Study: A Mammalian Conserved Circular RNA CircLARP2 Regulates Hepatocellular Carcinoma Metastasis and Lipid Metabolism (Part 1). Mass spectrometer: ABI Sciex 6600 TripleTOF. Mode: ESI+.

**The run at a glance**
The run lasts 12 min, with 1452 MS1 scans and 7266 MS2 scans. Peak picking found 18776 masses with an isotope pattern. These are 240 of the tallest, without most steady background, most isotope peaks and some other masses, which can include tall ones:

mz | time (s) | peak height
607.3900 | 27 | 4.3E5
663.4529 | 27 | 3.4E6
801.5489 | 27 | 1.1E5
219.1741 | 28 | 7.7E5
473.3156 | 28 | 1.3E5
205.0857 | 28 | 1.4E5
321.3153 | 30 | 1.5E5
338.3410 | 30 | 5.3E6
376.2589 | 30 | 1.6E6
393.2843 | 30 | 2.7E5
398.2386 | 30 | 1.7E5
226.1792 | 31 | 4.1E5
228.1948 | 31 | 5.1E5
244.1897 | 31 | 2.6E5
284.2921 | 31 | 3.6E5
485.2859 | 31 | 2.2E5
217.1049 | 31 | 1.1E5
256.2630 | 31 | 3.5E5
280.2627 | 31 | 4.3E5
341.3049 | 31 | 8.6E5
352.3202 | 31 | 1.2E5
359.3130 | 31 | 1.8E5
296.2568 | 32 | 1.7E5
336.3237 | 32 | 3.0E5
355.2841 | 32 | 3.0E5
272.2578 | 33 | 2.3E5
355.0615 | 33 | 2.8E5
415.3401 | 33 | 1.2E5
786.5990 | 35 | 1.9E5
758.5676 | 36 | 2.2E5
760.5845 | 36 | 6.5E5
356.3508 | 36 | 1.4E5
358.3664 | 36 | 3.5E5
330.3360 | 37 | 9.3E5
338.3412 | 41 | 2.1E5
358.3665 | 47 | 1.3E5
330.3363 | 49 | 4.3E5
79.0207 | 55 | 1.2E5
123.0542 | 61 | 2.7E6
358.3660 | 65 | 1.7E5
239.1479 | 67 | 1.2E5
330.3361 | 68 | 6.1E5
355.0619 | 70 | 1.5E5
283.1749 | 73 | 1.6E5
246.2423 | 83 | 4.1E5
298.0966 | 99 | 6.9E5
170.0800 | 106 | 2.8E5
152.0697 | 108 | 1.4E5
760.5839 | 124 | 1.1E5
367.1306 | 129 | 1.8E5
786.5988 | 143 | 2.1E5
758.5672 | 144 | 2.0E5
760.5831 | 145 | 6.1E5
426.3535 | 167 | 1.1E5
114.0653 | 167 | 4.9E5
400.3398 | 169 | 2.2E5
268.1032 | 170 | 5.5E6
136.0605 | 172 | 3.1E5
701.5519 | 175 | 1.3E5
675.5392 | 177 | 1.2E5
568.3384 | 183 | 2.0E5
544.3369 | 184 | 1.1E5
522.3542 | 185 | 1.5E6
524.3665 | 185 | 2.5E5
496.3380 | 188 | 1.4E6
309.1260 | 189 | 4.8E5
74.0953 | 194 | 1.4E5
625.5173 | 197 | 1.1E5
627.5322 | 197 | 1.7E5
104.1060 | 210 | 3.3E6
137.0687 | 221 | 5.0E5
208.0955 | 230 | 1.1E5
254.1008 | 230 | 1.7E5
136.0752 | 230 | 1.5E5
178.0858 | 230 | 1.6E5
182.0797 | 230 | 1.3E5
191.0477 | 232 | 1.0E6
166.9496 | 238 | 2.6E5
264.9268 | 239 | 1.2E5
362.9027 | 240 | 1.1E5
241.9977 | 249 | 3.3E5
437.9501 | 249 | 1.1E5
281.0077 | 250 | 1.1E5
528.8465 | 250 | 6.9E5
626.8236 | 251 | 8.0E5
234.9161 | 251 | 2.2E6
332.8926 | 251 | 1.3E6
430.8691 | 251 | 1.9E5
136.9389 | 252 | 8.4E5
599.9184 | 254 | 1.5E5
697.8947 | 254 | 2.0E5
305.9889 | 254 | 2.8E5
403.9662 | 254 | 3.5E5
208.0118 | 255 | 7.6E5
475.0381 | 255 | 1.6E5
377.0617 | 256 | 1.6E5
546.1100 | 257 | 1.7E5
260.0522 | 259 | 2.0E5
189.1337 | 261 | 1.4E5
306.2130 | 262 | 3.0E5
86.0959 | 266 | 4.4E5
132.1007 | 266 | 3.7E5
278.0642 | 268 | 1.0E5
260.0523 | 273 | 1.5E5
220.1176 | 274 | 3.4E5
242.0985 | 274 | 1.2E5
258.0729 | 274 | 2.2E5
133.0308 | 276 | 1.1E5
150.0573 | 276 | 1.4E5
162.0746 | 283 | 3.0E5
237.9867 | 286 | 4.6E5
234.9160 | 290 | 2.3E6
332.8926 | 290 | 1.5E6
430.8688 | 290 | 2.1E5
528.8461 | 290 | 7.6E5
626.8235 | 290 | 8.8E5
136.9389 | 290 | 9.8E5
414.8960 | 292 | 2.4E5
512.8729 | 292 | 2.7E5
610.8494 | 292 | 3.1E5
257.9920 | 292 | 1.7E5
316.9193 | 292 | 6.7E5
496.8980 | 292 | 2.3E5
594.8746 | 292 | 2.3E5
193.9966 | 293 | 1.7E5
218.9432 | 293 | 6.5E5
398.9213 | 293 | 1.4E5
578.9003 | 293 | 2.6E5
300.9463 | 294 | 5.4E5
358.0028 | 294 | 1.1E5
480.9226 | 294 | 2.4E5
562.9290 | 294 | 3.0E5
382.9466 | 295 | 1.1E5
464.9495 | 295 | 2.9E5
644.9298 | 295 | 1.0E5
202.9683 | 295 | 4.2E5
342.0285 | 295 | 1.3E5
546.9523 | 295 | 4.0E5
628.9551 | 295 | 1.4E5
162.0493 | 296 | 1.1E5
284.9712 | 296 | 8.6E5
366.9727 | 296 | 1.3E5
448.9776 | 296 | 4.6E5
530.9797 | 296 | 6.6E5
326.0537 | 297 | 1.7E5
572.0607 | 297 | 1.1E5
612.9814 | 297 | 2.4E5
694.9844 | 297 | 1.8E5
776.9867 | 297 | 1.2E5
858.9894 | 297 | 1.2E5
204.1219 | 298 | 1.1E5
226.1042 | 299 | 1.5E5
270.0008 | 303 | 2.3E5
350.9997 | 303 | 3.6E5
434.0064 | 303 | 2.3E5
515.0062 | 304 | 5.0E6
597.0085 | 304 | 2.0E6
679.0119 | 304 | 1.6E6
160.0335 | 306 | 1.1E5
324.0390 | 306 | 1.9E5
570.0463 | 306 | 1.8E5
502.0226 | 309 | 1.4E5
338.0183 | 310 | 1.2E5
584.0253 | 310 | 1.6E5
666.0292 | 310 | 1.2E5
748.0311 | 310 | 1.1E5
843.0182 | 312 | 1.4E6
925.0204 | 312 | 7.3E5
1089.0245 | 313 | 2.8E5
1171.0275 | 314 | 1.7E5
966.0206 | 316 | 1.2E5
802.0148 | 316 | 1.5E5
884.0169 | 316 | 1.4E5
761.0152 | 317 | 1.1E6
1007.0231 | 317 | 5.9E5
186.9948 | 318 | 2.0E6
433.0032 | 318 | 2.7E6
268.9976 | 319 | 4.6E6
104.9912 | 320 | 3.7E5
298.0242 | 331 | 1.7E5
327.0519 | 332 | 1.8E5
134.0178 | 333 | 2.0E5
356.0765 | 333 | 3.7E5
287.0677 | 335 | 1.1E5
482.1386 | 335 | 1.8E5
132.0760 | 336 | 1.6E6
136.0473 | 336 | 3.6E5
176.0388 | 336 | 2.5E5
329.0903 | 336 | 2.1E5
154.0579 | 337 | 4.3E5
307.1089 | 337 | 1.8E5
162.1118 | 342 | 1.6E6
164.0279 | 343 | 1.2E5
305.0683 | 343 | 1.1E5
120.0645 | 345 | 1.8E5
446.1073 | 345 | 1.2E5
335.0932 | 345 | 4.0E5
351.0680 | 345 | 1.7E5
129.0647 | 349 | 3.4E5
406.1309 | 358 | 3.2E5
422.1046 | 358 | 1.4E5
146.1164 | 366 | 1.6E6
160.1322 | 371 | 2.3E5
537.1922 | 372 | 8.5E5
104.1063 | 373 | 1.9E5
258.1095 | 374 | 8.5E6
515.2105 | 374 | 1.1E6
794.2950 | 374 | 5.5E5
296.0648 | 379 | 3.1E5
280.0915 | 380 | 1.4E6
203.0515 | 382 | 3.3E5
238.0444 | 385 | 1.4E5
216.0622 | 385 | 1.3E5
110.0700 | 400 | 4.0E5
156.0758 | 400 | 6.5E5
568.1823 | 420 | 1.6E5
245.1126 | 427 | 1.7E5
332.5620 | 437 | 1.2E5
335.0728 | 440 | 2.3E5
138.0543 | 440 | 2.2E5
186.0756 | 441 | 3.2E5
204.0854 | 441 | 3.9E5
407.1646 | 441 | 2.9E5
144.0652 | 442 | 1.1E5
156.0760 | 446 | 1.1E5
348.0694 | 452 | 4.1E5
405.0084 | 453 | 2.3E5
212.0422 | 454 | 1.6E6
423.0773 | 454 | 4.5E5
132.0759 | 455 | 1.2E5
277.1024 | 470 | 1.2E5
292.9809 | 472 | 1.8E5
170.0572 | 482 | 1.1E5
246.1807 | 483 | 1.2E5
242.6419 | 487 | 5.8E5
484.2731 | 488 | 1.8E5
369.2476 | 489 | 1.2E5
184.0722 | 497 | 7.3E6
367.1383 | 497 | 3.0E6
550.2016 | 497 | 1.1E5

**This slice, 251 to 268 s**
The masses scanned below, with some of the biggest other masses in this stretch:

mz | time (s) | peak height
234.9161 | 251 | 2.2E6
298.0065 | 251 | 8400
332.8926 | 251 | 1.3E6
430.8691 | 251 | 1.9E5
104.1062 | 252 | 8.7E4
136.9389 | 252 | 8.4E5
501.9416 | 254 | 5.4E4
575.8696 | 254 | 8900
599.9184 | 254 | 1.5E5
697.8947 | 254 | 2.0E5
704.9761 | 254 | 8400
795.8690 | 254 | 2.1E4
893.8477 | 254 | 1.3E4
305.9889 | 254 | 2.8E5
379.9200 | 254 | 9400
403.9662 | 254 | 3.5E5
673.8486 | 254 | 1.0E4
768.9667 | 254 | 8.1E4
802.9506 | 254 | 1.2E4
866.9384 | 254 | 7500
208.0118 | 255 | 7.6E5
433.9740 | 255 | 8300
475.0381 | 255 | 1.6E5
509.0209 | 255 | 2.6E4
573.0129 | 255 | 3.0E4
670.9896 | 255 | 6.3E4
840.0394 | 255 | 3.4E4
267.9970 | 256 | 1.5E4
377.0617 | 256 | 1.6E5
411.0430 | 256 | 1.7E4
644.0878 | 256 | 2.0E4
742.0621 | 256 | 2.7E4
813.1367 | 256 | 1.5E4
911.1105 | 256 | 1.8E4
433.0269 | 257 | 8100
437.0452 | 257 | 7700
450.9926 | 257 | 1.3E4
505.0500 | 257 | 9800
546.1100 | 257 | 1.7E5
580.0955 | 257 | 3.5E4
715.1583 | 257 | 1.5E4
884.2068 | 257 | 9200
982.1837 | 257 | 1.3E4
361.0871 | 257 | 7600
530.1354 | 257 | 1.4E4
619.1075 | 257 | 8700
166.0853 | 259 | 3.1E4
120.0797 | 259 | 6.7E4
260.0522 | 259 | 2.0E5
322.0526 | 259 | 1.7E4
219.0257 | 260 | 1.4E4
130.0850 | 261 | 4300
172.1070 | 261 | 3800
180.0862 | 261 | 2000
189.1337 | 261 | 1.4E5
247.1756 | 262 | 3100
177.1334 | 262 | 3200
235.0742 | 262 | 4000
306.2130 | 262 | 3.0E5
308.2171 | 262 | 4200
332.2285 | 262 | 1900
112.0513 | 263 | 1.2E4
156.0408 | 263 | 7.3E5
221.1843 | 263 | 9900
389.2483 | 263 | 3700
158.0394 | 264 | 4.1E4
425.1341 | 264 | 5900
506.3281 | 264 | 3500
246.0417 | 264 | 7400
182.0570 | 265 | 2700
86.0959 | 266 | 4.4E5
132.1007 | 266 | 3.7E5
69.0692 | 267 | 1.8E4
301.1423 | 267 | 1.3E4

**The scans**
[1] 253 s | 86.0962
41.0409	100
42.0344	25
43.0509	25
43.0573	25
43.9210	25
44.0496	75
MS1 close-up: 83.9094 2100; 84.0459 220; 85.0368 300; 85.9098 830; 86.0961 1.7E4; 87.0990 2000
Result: Composition C5H12N+; not identified further. A better scan would help confirm this. Much of the strong signal is not assigned to this ion.

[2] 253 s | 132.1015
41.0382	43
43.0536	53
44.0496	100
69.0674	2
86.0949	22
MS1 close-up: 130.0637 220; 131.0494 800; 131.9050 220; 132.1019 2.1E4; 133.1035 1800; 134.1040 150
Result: Tentatively Isoleucine, CCC(C)C(N)C(=O)O or a related isomer (C6H13NO2, [M+H]+). Estimated probability 0.55.
Fragment ions:
- 86.0949 = C5H12N+ (CH2O2 lost)
- 44.0496 = C2H6N+ (C4H8O2 lost)
- 43.0536 = C3H7+ (C3H7NO2 lost)
- 41.0382 = C3H5+ (C3H9NO2 lost)

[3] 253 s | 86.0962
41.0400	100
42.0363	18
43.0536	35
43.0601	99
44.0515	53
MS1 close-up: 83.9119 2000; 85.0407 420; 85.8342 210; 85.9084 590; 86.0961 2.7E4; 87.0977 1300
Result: Elutes with scan 2, which has this ion among its fragments, so it may be a piece broken off in the ion source. Without that clue: Composition C5H12N+; not identified further. Possibly formed in the source. Much of the strong signal is not assigned to this ion.

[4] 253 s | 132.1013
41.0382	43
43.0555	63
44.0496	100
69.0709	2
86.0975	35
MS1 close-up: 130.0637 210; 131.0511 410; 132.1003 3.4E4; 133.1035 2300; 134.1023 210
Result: Tentatively Leucine, CC(C)CC(N)C(=O)O or a related isomer (C6H13NO2, [M+H]+). Estimated probability 0.63.
Fragment ions:
- 86.0975 = C5H12N+ (CH2O2 lost)
- 44.0496 = C2H6N+ (C4H8O2 lost)
- 43.0555 = C3H7+ (C3H7NO2 lost)
- 41.0382 = C3H5+ (C3H9NO2 lost)

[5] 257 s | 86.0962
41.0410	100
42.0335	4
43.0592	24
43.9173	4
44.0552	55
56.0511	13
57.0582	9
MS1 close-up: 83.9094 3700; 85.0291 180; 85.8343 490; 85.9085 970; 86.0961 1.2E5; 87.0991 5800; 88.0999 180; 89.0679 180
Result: Comes out with scan 2, which has this ion among its fragments, so it may be a piece formed before the scan. From this scan alone: Best ion formula, uncertain: C5H12N+. Much of the strong signal is not assigned to this ion.

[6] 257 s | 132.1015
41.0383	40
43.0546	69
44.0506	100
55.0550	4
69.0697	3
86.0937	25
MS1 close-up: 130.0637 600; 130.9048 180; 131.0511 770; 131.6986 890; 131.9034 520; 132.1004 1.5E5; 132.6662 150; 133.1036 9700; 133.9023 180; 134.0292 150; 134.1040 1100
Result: Tentatively Leucine, CC(C)CC(N)C(=O)O or a related isomer (C6H13NO2, [M+H]+). Estimated probability 0.63.
Fragment ions:
- 44.0506 = C2H6N+ (C4H8O2 lost)
- 43.0546 = C3H7+ (C3H7NO2 lost)
- 41.0383 = C3H5+ (C3H9NO2 lost)

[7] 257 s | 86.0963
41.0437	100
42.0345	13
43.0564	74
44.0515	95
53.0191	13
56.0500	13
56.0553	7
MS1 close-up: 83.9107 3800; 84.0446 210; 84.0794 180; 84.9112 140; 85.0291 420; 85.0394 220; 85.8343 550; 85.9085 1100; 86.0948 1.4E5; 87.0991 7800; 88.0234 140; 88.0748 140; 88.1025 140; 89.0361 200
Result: Comes out with scan 2, whose fragments include this mass, so it may be a piece broken off in the ion source. Without that clue: Likely formula C5H11N ([M+H]+, ion C5H12N+). Much of the strong signal is not assigned to this ion.

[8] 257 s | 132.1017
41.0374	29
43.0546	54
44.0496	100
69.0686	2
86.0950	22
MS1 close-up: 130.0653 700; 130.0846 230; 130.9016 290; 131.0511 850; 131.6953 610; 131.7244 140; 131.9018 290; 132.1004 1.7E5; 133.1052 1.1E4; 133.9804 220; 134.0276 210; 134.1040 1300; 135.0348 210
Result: Tentatively Leucine, CC(C)CC(N)C(=O)O or a related isomer (C6H13NO2, [M+H]+). Estimated probability 0.63. Class: Carboxylic acids and derivatives.
Fragment ions:
- 86.0950 = C5H12N+ (CH2O2 lost)
- 44.0496 = C2H6N+ (C4H8O2 lost)
- 43.0546 = C3H7+ (C3H7NO2 lost)
- 41.0374 = C3H5+ (C3H9NO2 lost)

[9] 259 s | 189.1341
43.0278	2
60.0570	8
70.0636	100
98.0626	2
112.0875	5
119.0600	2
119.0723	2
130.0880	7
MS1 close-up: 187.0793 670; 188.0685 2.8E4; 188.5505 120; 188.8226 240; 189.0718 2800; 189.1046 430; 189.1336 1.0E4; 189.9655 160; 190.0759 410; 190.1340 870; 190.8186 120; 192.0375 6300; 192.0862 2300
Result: Likely formula C7H16N4O2 ([M+H]+, ion C7H17N4O2+). Estimated probability 0.98.
Structure candidates for C7H16N4O2 [M+H]+, most likely first:
- Arginine methyl ester, COC(=O)C(N)CCCN=C(N)N 0.14
- not listed 0.86
Fragment ions:
- 112.0875 = C5H10N3+ (C2H7NO2 lost)
- 70.0636 = C4H8N+

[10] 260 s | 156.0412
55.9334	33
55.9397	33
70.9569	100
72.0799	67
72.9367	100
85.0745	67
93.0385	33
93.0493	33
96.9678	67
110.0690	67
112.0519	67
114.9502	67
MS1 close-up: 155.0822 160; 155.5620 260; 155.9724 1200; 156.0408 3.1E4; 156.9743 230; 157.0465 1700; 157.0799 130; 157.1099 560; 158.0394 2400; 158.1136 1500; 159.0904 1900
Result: Composition C5H6N3O3+; not identified further. A better scan would help confirm this. Much of the strong signal is not assigned to this ion.

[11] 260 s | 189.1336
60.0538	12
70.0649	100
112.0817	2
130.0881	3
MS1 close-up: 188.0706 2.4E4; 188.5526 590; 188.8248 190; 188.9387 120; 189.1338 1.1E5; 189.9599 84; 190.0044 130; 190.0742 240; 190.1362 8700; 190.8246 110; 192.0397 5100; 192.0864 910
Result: Likely formula C7H16N4O2 ([M+H]+, ion C7H17N4O2+). Estimated probability 1.00. Class: Carboxylic acids and derivatives.
Structure candidates for C7H16N4O2 [M+H]+, most likely first:
- Arginine methyl ester, COC(=O)C(N)CCCN=C(N)N 0.14
- not listed 0.86
Fragment ions:
- 70.0649 = C4H8N+

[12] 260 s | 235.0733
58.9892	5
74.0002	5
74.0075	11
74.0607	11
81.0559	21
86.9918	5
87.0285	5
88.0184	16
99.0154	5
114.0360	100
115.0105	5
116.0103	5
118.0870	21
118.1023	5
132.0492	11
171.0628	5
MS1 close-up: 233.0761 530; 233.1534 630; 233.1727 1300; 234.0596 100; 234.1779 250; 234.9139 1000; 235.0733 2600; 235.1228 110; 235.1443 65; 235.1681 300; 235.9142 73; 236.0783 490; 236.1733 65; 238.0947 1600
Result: Likely formula C8H14N2O4S ([M+H]+, ion C8H15N2O4S+). Estimated probability 0.92.
Fragment ions:
- 132.0492 = C5H10NOS+
- 118.0870 = C5H12NO2+
- 114.0360 = C5H8NS+
- 74.0607 = C3H8NO+

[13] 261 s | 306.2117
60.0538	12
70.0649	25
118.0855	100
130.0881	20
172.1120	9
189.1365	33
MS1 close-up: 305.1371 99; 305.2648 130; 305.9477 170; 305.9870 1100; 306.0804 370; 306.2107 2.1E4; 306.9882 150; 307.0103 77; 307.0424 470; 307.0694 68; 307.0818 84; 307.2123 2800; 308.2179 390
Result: Small ions: 118.0855 C5H12NO2+, 70.0649 C4H8N+. Possible markers: 70.0649 (proline immonium).

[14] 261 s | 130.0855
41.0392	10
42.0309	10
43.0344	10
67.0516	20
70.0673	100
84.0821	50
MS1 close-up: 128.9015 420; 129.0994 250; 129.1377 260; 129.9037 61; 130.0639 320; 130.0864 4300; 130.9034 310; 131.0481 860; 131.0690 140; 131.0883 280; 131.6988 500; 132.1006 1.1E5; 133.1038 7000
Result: Composition C6H12NO2+; not identified further. A better scan would help confirm this. Much of the strong signal is not assigned to this ion.

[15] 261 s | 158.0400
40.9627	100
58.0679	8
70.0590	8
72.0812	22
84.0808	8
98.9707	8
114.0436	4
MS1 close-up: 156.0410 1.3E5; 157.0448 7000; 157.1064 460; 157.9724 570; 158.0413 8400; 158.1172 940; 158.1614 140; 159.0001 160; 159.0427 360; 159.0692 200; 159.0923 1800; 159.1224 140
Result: Not annotated.

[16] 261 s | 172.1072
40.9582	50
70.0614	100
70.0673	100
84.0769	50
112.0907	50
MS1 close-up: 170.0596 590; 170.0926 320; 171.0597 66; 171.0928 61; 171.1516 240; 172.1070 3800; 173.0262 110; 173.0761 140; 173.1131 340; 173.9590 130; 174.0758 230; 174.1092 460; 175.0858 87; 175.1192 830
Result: Composition C7H14N3O2+; not identified further. This ion alone may not settle the call. Much of the strong signal is not assigned to this ion.

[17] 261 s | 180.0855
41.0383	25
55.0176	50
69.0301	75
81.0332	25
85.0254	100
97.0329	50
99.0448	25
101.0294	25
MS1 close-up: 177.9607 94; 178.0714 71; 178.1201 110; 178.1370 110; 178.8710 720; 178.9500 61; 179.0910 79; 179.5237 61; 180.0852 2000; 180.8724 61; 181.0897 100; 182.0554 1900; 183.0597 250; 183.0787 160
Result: Small ions: 41.0383 C3H5+.

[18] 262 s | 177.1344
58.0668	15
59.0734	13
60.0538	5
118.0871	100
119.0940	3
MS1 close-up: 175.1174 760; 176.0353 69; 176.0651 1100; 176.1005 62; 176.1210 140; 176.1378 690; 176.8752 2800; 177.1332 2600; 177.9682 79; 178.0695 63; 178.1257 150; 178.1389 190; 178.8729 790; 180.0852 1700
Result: Best ion formula, uncertain: C6H17N4O2+. Estimated probability 0.63. The spectrum may be mixed.
Fragment ions:
- 118.0871 = C5H12NO2+ (CH5N3 lost)

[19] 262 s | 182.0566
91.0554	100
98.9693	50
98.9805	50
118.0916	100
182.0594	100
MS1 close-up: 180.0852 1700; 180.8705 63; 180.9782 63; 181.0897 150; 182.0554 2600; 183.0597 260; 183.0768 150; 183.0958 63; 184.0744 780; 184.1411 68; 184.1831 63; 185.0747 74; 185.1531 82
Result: Best ion formula, uncertain: C7H13KNO2+. This ion alone may not settle the call.

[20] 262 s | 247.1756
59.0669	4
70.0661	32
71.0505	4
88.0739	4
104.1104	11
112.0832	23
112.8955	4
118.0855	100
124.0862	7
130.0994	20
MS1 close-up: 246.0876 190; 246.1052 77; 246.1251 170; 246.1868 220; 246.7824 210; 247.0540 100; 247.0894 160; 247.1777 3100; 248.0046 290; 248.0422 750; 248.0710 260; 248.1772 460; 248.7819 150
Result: Ranked ion formulas (unconfirmed): C10H23N4O3+, score 0.43. Small ions: 118.0855 C5H12NO2+, 70.0661 C4H8N+. Possible markers: 70.0661 (proline immonium).

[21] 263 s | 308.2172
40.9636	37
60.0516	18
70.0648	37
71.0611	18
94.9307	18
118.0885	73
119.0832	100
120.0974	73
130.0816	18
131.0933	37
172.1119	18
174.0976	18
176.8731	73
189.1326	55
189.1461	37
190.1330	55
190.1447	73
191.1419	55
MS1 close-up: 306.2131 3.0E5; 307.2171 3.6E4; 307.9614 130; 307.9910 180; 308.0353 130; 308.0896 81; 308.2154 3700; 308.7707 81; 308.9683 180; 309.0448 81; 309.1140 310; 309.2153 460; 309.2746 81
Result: Small ions: 71.0611 C3H7N2+, 70.0648 C4H8N+. Possible markers: 70.0648 (proline immonium).

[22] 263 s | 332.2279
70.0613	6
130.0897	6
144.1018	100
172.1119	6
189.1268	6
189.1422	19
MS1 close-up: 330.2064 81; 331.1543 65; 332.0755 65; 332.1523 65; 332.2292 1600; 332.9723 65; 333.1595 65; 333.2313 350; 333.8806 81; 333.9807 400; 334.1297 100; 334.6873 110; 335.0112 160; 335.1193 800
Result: Unassigned.

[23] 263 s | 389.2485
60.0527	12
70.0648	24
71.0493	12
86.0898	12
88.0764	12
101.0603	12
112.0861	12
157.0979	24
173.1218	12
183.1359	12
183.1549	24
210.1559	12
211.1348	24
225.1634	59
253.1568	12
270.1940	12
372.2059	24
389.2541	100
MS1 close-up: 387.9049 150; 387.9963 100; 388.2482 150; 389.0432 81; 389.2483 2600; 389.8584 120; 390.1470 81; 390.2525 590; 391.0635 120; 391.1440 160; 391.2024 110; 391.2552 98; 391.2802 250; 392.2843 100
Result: Small ions: 88.0764 C4H10NO+, 70.0648 C4H8N+. Possible markers: 70.0648 (proline immonium).

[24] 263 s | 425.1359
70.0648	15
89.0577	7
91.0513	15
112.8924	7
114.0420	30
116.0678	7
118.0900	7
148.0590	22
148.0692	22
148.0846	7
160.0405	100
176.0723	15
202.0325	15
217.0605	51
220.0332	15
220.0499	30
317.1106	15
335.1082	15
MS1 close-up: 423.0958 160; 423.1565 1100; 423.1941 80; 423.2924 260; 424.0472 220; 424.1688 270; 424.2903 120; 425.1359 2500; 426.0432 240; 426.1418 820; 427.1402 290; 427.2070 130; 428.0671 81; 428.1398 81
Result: Best ion formula, uncertain: C19H25N2O7S+. This spectrum alone may not be enough to confirm it. Estimated probability 0.76.
Structure candidates for C19H24N2O7S [M+H]+, most likely first:
- Furbucillin, CC(C)CC(OC(=O)c1ccco1)C(=O)NC1C(=O)N2C1SC(C)(C)C2C(=O)O 0.48
- not listed 0.52
Fragment ions:
- 335.1082 = C16H19N2O4S+ (C3H6O3 lost)
- 317.1106 = C16H17N2O5+
- 217.0605 = C11H9N2O3+
- 176.0723 = C7H14NO2S+
- 160.0405 = C9H6NO2+
- 148.0590 = C5H10NO4+
- 91.0513 = C2H7N2O2+
- 70.0648 = C4H8N+

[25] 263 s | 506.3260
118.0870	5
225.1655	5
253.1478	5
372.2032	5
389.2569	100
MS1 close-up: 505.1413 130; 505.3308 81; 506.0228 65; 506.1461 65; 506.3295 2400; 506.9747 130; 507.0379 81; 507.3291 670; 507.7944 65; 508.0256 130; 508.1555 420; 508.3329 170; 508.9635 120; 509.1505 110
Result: Ranked ion formulas (unconfirmed): C25H49NO7P+, score 0.12.

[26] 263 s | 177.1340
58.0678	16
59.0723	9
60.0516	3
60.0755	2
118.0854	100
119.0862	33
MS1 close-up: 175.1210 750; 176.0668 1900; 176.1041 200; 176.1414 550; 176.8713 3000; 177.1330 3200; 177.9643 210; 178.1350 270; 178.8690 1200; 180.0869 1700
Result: Best ion formula, uncertain: C6H17N4O2+. This spectrum alone may not be enough to confirm it. Estimated probability 0.77.
Structure candidates for C6H16N4O2 [M+H]+, most likely first:
- NC(N)=NCCNCC(O)CO (in silico) 0.11
- 2-[(4S)-4-amino-5,5-dihydroxypentyl]guanidine, NC(N)=NCCCC(N)C(O)O 0.04
- not listed 0.85
Fragment ions:
- 118.0854 = C5H12NO2+ (CH5N3 lost)

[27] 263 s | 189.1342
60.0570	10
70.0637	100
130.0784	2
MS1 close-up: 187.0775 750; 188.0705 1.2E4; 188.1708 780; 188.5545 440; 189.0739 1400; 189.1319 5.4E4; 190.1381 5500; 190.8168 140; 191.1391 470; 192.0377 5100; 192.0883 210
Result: Likely formula C7H16N4O2 ([M+H]+, ion C7H17N4O2+). Estimated probability 0.99.
Structure candidates for C7H16N4O2 [M+H]+, most likely first:
- Arginine methyl ester, COC(=O)C(N)CCCN=C(N)N 0.14
- not listed 0.86
Fragment ions:
- 70.0637 = C4H8N+

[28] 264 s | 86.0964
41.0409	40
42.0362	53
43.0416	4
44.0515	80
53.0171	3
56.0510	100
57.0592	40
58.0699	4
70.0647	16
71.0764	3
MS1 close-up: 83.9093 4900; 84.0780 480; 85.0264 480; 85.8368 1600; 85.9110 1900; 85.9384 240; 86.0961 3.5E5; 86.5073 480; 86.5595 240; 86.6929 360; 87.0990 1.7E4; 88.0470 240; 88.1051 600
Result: Comes out with scan 2, which has this ion among its fragments, so it may be a piece broken off in the ion source. From this scan alone: Best ion formula, uncertain: C5H12N+. Possibly formed in the source. Much of the strong signal is not assigned to this ion.

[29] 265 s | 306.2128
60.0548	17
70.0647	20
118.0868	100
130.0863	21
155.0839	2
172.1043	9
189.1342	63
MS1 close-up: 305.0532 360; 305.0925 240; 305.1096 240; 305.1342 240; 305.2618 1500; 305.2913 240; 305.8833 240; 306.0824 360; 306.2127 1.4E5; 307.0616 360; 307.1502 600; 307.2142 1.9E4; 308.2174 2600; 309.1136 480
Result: Small ions: 118.0868 C5H12NO2+, 70.0647 C4H8N+. Possible markers: 70.0647 (proline immonium).

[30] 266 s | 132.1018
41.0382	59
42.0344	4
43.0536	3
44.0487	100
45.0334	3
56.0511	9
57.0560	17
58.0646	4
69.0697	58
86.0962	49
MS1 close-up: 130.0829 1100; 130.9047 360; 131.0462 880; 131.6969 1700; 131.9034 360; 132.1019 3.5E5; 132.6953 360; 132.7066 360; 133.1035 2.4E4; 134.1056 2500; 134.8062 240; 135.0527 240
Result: Tentatively Leucine, CC(C)CC(N)C(=O)O or a related isomer (C6H13NO2, [M+H]+). Estimated probability 0.62.
Fragment ions:
- 86.0962 = C5H12N+ (CH2O2 lost)
- 69.0697 = C5H9+ (CH5NO2 lost)
- 58.0646 = C3H8N+ (C3H6O2 lost)
- 44.0487 = C2H6N+ (C4H8O2 lost)
- 41.0382 = C3H5+ (C3H9NO2 lost)

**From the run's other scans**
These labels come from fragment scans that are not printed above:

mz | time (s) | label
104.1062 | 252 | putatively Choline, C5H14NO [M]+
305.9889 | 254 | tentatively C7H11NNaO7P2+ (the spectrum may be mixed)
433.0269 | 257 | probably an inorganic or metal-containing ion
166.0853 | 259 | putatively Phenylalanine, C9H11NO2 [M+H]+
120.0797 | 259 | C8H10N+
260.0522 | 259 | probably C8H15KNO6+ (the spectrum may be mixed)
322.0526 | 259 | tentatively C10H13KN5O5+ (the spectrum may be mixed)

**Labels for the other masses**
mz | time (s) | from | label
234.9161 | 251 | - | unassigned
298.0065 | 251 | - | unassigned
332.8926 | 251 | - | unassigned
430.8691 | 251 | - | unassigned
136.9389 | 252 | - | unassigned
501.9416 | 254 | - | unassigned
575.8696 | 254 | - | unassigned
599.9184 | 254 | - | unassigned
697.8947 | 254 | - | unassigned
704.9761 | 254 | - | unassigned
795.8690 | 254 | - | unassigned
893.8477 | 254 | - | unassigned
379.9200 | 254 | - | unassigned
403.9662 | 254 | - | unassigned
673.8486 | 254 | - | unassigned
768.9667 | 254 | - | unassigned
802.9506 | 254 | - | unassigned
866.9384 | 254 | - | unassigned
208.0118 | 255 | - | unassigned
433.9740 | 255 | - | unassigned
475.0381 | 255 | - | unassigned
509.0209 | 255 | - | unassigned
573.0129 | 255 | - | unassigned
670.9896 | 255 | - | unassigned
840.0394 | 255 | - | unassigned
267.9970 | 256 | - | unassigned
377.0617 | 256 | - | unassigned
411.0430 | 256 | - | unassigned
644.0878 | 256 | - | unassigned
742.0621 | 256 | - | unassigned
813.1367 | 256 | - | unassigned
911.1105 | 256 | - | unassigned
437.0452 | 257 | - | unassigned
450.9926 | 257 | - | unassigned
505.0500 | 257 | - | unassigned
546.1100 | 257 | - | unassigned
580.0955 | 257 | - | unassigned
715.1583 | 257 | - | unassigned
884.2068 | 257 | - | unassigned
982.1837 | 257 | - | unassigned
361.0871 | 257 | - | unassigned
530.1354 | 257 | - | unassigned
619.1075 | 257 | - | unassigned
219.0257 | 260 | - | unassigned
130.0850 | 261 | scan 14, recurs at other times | probably C6H12NO2+ (the spectrum may be mixed) (perhaps background, or a peak's tail)
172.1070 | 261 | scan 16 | probably C7H14N3O2+ (the spectrum may be mixed)
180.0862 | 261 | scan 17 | unassigned
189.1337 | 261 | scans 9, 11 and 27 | probably C7H16N4O2 [M+H]+
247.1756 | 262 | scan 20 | unassigned
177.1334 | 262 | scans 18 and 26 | tentatively C6H17N4O2+ (the spectrum may be mixed)
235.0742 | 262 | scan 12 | probably C8H14N2O4S [M+H]+
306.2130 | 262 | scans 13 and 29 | unassigned
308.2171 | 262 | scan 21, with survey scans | probably an isotope peak of 306.2130
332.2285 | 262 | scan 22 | unassigned
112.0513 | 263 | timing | probably an in-source fragment of the molecule that gives 156.0408 (C5H6N3O3+)
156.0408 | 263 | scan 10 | probably C5H6N3O3+ (the spectrum may be mixed)
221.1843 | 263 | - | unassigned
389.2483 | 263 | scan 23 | unassigned
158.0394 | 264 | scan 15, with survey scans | probably an isotope peak of 156.0408
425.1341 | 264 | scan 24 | tentatively C19H25N2O7S+
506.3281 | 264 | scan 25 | unassigned
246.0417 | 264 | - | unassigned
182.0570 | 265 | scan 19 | tentatively C7H13KNO2+
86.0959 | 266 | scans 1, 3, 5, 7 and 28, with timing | C5H12N+, probably an in-source fragment of the molecule that gives 132.1007 (tentatively Isoleucine or an isomer)
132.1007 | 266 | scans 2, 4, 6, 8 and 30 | tentatively Isoleucine or an isomer, C6H13NO2 [M+H]+
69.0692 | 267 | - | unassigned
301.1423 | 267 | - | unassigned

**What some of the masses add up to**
- At 266 s, 2 masses probably come from one molecule, tentatively Isoleucine or an isomer (C6H13NO2): 132.1007 [M+H]+ and 86.0959 fragment.